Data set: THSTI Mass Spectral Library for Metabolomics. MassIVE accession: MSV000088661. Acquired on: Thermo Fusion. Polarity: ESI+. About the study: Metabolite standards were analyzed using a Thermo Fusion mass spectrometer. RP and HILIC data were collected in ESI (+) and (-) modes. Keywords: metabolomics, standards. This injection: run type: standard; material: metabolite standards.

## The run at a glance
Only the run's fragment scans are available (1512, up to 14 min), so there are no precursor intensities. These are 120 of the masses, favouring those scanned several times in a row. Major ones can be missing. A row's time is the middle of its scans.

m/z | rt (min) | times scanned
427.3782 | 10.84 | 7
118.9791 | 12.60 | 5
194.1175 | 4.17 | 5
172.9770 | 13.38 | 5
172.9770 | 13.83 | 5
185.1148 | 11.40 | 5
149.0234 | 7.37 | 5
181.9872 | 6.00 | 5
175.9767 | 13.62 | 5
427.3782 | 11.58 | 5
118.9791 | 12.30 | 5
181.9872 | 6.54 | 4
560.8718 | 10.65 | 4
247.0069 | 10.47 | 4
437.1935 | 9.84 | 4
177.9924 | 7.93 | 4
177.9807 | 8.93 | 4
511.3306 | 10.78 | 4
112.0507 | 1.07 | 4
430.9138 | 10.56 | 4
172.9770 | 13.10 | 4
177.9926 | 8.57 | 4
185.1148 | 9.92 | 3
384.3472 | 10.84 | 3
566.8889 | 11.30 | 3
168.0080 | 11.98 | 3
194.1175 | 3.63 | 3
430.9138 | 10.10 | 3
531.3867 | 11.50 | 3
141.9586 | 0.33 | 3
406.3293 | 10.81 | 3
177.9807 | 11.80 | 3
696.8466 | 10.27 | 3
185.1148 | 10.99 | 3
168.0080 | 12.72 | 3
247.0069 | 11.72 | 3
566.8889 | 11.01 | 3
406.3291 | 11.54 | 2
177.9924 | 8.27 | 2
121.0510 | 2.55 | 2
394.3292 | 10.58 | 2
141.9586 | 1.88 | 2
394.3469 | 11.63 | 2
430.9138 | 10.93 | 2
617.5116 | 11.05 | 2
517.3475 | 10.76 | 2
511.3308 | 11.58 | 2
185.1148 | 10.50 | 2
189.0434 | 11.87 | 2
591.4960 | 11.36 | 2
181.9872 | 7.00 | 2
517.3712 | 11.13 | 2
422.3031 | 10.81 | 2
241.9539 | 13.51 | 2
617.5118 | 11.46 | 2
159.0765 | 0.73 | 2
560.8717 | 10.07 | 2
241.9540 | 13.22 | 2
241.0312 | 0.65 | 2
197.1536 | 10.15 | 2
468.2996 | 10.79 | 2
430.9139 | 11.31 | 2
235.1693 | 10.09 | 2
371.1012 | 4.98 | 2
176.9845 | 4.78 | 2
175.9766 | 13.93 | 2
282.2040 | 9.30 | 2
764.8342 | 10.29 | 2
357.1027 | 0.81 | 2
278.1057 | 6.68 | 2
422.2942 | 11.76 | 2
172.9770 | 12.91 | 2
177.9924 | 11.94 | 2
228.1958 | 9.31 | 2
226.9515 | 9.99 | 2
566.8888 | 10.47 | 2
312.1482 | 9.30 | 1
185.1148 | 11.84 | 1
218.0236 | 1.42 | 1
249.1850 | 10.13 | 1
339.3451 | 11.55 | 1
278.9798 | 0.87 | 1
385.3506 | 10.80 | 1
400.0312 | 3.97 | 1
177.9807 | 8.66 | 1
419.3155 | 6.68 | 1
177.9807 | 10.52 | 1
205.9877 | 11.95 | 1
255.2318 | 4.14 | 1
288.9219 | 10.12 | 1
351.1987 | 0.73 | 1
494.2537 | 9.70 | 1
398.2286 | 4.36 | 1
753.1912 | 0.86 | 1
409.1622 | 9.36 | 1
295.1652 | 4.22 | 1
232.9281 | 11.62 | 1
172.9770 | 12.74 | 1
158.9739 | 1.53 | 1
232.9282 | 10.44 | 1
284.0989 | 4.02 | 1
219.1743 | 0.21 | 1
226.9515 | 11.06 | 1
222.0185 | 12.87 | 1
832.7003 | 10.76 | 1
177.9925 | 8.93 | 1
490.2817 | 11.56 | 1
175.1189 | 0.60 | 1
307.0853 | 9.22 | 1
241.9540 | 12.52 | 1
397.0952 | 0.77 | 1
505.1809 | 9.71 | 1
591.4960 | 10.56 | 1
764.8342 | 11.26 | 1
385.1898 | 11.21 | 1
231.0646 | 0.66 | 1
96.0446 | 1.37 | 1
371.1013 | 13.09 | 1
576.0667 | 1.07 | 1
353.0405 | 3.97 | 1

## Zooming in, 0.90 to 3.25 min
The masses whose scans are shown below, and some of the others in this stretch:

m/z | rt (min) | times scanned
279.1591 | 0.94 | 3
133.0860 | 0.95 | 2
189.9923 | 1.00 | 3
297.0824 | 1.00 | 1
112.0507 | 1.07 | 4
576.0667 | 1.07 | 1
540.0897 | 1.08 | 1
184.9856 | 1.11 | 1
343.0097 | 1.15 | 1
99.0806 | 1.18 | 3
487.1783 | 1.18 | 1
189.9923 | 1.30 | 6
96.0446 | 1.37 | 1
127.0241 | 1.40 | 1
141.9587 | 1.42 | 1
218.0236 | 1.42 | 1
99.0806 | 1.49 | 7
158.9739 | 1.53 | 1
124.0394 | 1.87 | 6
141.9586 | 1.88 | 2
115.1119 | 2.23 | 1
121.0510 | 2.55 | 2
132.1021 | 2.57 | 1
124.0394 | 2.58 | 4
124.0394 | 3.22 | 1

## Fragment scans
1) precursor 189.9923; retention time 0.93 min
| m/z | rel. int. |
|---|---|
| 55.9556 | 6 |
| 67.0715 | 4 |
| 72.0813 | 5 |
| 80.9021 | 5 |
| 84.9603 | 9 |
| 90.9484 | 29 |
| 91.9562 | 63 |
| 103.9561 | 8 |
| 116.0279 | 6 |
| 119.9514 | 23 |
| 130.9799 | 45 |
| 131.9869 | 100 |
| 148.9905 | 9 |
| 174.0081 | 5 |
Likely inorganic or metal-containing ion. Confidence 0.80.

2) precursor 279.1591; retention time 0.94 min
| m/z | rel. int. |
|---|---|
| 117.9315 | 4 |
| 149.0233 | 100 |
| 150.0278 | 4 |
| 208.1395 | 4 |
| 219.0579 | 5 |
C16H23O4+; most likely C16H22O4 as [M+H]+. No structure assigned. Confidence 0.84.
Peak assignments: m/z 149.0233 C8H5O3+ (loss of C8H18O)

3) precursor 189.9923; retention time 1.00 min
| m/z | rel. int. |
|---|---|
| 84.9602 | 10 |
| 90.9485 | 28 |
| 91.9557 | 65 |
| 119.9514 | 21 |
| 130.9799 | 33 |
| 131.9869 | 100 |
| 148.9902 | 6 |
Likely inorganic or metal-containing ion. Confidence 0.80.

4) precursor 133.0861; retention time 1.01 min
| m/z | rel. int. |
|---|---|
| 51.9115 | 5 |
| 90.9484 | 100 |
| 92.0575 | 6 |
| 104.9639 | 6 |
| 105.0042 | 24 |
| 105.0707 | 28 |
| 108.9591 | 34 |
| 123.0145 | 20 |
C6H13O3+; most likely C6H12O3 as [M+H]+. No structure assigned. Some main peaks are unassigned, so the spectrum may be mixed.

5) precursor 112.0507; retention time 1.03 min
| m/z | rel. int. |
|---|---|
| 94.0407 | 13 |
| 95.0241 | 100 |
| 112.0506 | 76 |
C4H6N3O+; most likely C4H5N3O as [M+H]+. No structure assigned. Confidence 1.00.
Peak assignments: m/z 112.0506 C4H6N3O+ precursor | m/z 95.0241 C4H3N2O+ (loss of NH3) | m/z 94.0407 C4H4N3+ (loss of H2O)
Possible structures for C4H5N3O [M+H]+ (probability): 31% Cytosine, N=c1ccnc(O)[nH]1 | 9% Isocytosine, Nc1nc(=O)cc[nH]1 | 60% not listed

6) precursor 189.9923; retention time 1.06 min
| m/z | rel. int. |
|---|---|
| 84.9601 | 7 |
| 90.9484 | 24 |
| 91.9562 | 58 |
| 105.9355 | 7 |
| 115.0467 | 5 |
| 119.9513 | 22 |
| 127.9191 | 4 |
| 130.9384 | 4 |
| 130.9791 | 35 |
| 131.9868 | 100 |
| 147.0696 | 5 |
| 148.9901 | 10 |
Likely inorganic or metal-containing ion. Confidence 0.80.

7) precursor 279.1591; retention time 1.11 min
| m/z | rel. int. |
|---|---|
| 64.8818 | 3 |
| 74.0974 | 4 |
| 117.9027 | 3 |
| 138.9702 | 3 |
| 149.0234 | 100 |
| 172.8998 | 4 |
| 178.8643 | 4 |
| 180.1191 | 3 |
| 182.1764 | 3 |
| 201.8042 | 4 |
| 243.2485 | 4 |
C16H23O4+; most likely C16H22O4 as [M+H]+. No structure assigned. Confidence 0.86.
Peak assignments: m/z 149.0234 C8H5O3+ (loss of C8H18O)
Possible structures for C16H22O4 [M+H]+ (probability): 16% Diisobutyl phthalate, CC(C)COC(=O)c1ccccc1C(=O)OCC(C)C | 9% Dibutyl phthalate, CCCCOC(=O)c1ccccc1C(=O)OCCCC | 8% Octyl hydrogen phthalate, CCCCCCCCOC(=O)c1ccccc1C(=O)O | 4% 2-Methyl butyl propyl phthalate, CCCOC(=O)c1ccccc1C(=O)OCC(C)CC | 63% not listed

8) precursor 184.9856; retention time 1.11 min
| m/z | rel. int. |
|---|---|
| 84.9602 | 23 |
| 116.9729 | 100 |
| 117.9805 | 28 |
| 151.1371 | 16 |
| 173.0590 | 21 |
Likely inorganic or metal-containing ion. Confidence 0.65.

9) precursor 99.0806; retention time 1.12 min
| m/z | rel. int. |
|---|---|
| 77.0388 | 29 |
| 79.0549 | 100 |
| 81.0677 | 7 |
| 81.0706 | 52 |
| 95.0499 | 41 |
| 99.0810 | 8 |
C6H11O+; most likely C6H10O as [M+H]+. No structure assigned.

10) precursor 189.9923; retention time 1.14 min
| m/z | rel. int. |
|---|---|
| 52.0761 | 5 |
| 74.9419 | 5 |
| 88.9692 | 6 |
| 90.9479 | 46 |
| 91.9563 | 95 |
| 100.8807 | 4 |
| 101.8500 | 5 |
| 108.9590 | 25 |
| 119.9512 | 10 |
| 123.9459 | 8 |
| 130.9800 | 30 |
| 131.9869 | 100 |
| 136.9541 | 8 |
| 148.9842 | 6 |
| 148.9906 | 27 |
Likely inorganic or metal-containing ion. Confidence 0.80.

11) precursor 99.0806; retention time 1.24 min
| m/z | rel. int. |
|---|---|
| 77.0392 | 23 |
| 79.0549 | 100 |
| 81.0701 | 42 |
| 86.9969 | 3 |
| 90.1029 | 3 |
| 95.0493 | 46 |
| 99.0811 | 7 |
C6H11O+; most likely C6H10O as [M+H]+. No structure assigned.

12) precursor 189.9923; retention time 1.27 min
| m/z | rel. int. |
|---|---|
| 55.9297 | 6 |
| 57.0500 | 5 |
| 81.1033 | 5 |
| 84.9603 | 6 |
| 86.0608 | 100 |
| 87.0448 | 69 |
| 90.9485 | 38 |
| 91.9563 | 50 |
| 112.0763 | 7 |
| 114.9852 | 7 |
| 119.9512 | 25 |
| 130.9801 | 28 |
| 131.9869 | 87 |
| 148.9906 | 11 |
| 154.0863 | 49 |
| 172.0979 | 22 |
Likely inorganic or metal-containing ion. This scan alone may not settle the call. Confidence 0.78.

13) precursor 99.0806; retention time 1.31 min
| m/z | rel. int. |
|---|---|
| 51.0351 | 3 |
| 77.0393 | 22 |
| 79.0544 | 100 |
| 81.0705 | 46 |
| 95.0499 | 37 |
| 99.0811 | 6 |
C6H11O+; most likely C6H10O as [M+H]+. No structure assigned.

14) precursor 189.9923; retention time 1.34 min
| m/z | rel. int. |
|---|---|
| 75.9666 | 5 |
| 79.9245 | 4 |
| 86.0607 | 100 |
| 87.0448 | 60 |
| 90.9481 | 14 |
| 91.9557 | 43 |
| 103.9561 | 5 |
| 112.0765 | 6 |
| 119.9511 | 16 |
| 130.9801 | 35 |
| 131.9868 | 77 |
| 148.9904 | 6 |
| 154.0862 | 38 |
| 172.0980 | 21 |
Likely inorganic or metal-containing ion. This scan alone may not settle the call. Confidence 0.78.

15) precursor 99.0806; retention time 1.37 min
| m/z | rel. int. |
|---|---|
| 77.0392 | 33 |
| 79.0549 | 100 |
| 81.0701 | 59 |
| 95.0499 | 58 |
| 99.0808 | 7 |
C6H11O+; most likely C6H10O as [M+H]+. No structure assigned.

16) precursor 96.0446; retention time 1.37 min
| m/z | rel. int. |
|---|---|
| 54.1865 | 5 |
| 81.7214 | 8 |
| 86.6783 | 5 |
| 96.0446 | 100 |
Ion formula C5H6NO+; adduct and structure open. May be an in-source fragment.

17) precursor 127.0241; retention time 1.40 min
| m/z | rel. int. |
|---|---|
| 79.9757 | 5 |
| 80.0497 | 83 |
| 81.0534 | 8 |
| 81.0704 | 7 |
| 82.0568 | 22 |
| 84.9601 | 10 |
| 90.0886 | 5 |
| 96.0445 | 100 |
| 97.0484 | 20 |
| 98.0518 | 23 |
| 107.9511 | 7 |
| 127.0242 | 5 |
Unknown.

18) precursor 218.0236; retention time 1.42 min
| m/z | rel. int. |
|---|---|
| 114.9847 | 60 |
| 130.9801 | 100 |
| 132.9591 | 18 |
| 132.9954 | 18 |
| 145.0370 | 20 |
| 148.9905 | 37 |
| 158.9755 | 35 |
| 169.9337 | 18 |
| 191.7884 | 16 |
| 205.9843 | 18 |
Likely inorganic or metal-containing ion. Confidence 0.80.

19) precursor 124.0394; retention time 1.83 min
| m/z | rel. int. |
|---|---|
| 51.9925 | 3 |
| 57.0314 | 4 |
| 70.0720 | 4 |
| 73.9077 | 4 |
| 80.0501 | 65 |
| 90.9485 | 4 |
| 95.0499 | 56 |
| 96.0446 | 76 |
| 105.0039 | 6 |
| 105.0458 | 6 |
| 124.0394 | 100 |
[M+H]+ of C6H5NO2, probably nicotinic acid, O=C(O)c1cccnc1. Confidence 0.71. Likely class: Pyridines and derivatives.
Peak assignments: m/z 124.0394 C6H6NO2+ precursor | m/z 96.0446 C5H6NO+ (loss of CO) | m/z 80.0501 C5H6N+ (loss of CO2)
Possible structures for C6H5NO2 [M+H]+ (probability): 71% nicotinic acid, O=C(O)c1cccnc1 | 9% Isonicotinic acid, O=C(O)c1ccncc1 | 20% not listed

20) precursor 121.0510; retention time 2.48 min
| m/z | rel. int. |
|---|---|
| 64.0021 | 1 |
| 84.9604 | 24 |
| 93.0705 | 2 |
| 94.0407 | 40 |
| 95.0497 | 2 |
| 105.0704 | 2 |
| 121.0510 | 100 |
[M+H]+ of C5H4N4, probably Purine, c1ncc2nc[nH]c2n1. Confidence 0.86.
Peak assignments: m/z 121.0510 C5H5N4+ precursor | m/z 94.0407 C4H4N3+ (loss of HCN)
Possible structures for C5H4N4 [M+H]+ (probability): 86% Purine, c1ncc2nc[nH]c2n1 | 14% not listed

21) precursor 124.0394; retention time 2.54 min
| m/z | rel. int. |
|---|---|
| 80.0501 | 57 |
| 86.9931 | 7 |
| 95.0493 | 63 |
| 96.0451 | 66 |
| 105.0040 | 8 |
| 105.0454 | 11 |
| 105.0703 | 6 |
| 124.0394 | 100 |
[M+H]+ of C6H5NO2, probably nicotinic acid, O=C(O)c1cccnc1. Confidence 0.71.
Peak assignments: m/z 124.0394 C6H6NO2+ precursor | m/z 96.0451 C5H6NO+ (loss of CO) | m/z 80.0501 C5H6N+ (loss of CO2)
Possible structures for C6H5NO2 [M+H]+ (probability): 71% nicotinic acid, O=C(O)c1cccnc1 | 9% Isonicotinic acid, O=C(O)c1ccncc1 | 20% not listed

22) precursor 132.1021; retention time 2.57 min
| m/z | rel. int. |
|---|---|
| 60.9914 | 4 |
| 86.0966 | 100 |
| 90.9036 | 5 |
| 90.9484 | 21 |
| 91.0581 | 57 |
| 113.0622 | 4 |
Tentatively Leucine, CC(C)CC(N)C(=O)O or a related isomer (C6H13NO2, [M+H]+). Confidence 0.52.
Peak assignments: m/z 86.0966 C5H12N+ (loss of CH2O2)

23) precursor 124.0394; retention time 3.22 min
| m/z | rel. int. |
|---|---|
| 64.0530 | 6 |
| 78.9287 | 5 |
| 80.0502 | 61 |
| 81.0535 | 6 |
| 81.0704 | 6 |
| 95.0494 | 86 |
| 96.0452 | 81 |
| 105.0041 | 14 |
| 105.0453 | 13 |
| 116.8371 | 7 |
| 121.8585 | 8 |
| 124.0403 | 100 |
Ion formula C6H6NO2+; adduct and structure open. Confidence 1.00. Likely class: Pyridines and derivatives.
Peak assignments: m/z 124.0403 C6H6NO2+ precursor | m/z 96.0452 C5H6NO+ (loss of CO) | m/z 80.0502 C5H6N+ (loss of CO2)

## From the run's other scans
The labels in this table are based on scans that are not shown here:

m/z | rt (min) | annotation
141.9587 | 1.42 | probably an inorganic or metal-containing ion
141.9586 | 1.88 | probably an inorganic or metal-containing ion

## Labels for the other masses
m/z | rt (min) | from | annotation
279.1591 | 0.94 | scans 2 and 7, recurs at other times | probably C16H22O4 [M+H]+ (perhaps background, or a peak's tail)
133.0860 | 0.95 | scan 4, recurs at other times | probably C6H12O3 [M+H]+ (the spectrum may be mixed) (perhaps background, or a peak's tail)
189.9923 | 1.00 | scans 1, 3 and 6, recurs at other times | probably an inorganic or metal-containing ion (perhaps background, or a peak's tail)
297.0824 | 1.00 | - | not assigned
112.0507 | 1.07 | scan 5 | probably C4H5N3O [M+H]+
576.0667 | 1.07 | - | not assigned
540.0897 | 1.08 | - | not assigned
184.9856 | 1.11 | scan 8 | probably an inorganic or metal-containing ion
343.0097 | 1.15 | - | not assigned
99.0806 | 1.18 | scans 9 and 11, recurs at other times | probably C6H10O [M+H]+ (perhaps background, or a peak's tail)
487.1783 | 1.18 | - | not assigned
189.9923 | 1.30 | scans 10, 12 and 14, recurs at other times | probably an inorganic or metal-containing ion (perhaps background, or a peak's tail)
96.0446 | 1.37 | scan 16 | probably C5H6NO+
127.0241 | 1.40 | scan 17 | not assigned
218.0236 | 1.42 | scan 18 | probably an inorganic or metal-containing ion
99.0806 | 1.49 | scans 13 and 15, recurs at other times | probably C6H10O [M+H]+ (perhaps background, or a peak's tail)
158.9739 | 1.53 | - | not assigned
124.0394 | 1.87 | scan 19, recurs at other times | likely nicotinic acid, C6H5NO2 [M+H]+ (perhaps background, or a peak's tail)
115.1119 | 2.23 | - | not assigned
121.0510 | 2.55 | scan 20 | likely Purine, C5H4N4 [M+H]+
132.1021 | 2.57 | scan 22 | tentatively Leucine or an isomer, C6H13NO2 [M+H]+
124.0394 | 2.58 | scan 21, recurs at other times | likely nicotinic acid, C6H5NO2 [M+H]+ (perhaps background, or a peak's tail)
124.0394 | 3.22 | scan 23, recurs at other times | C6H6NO2+ (perhaps background, or a peak's tail)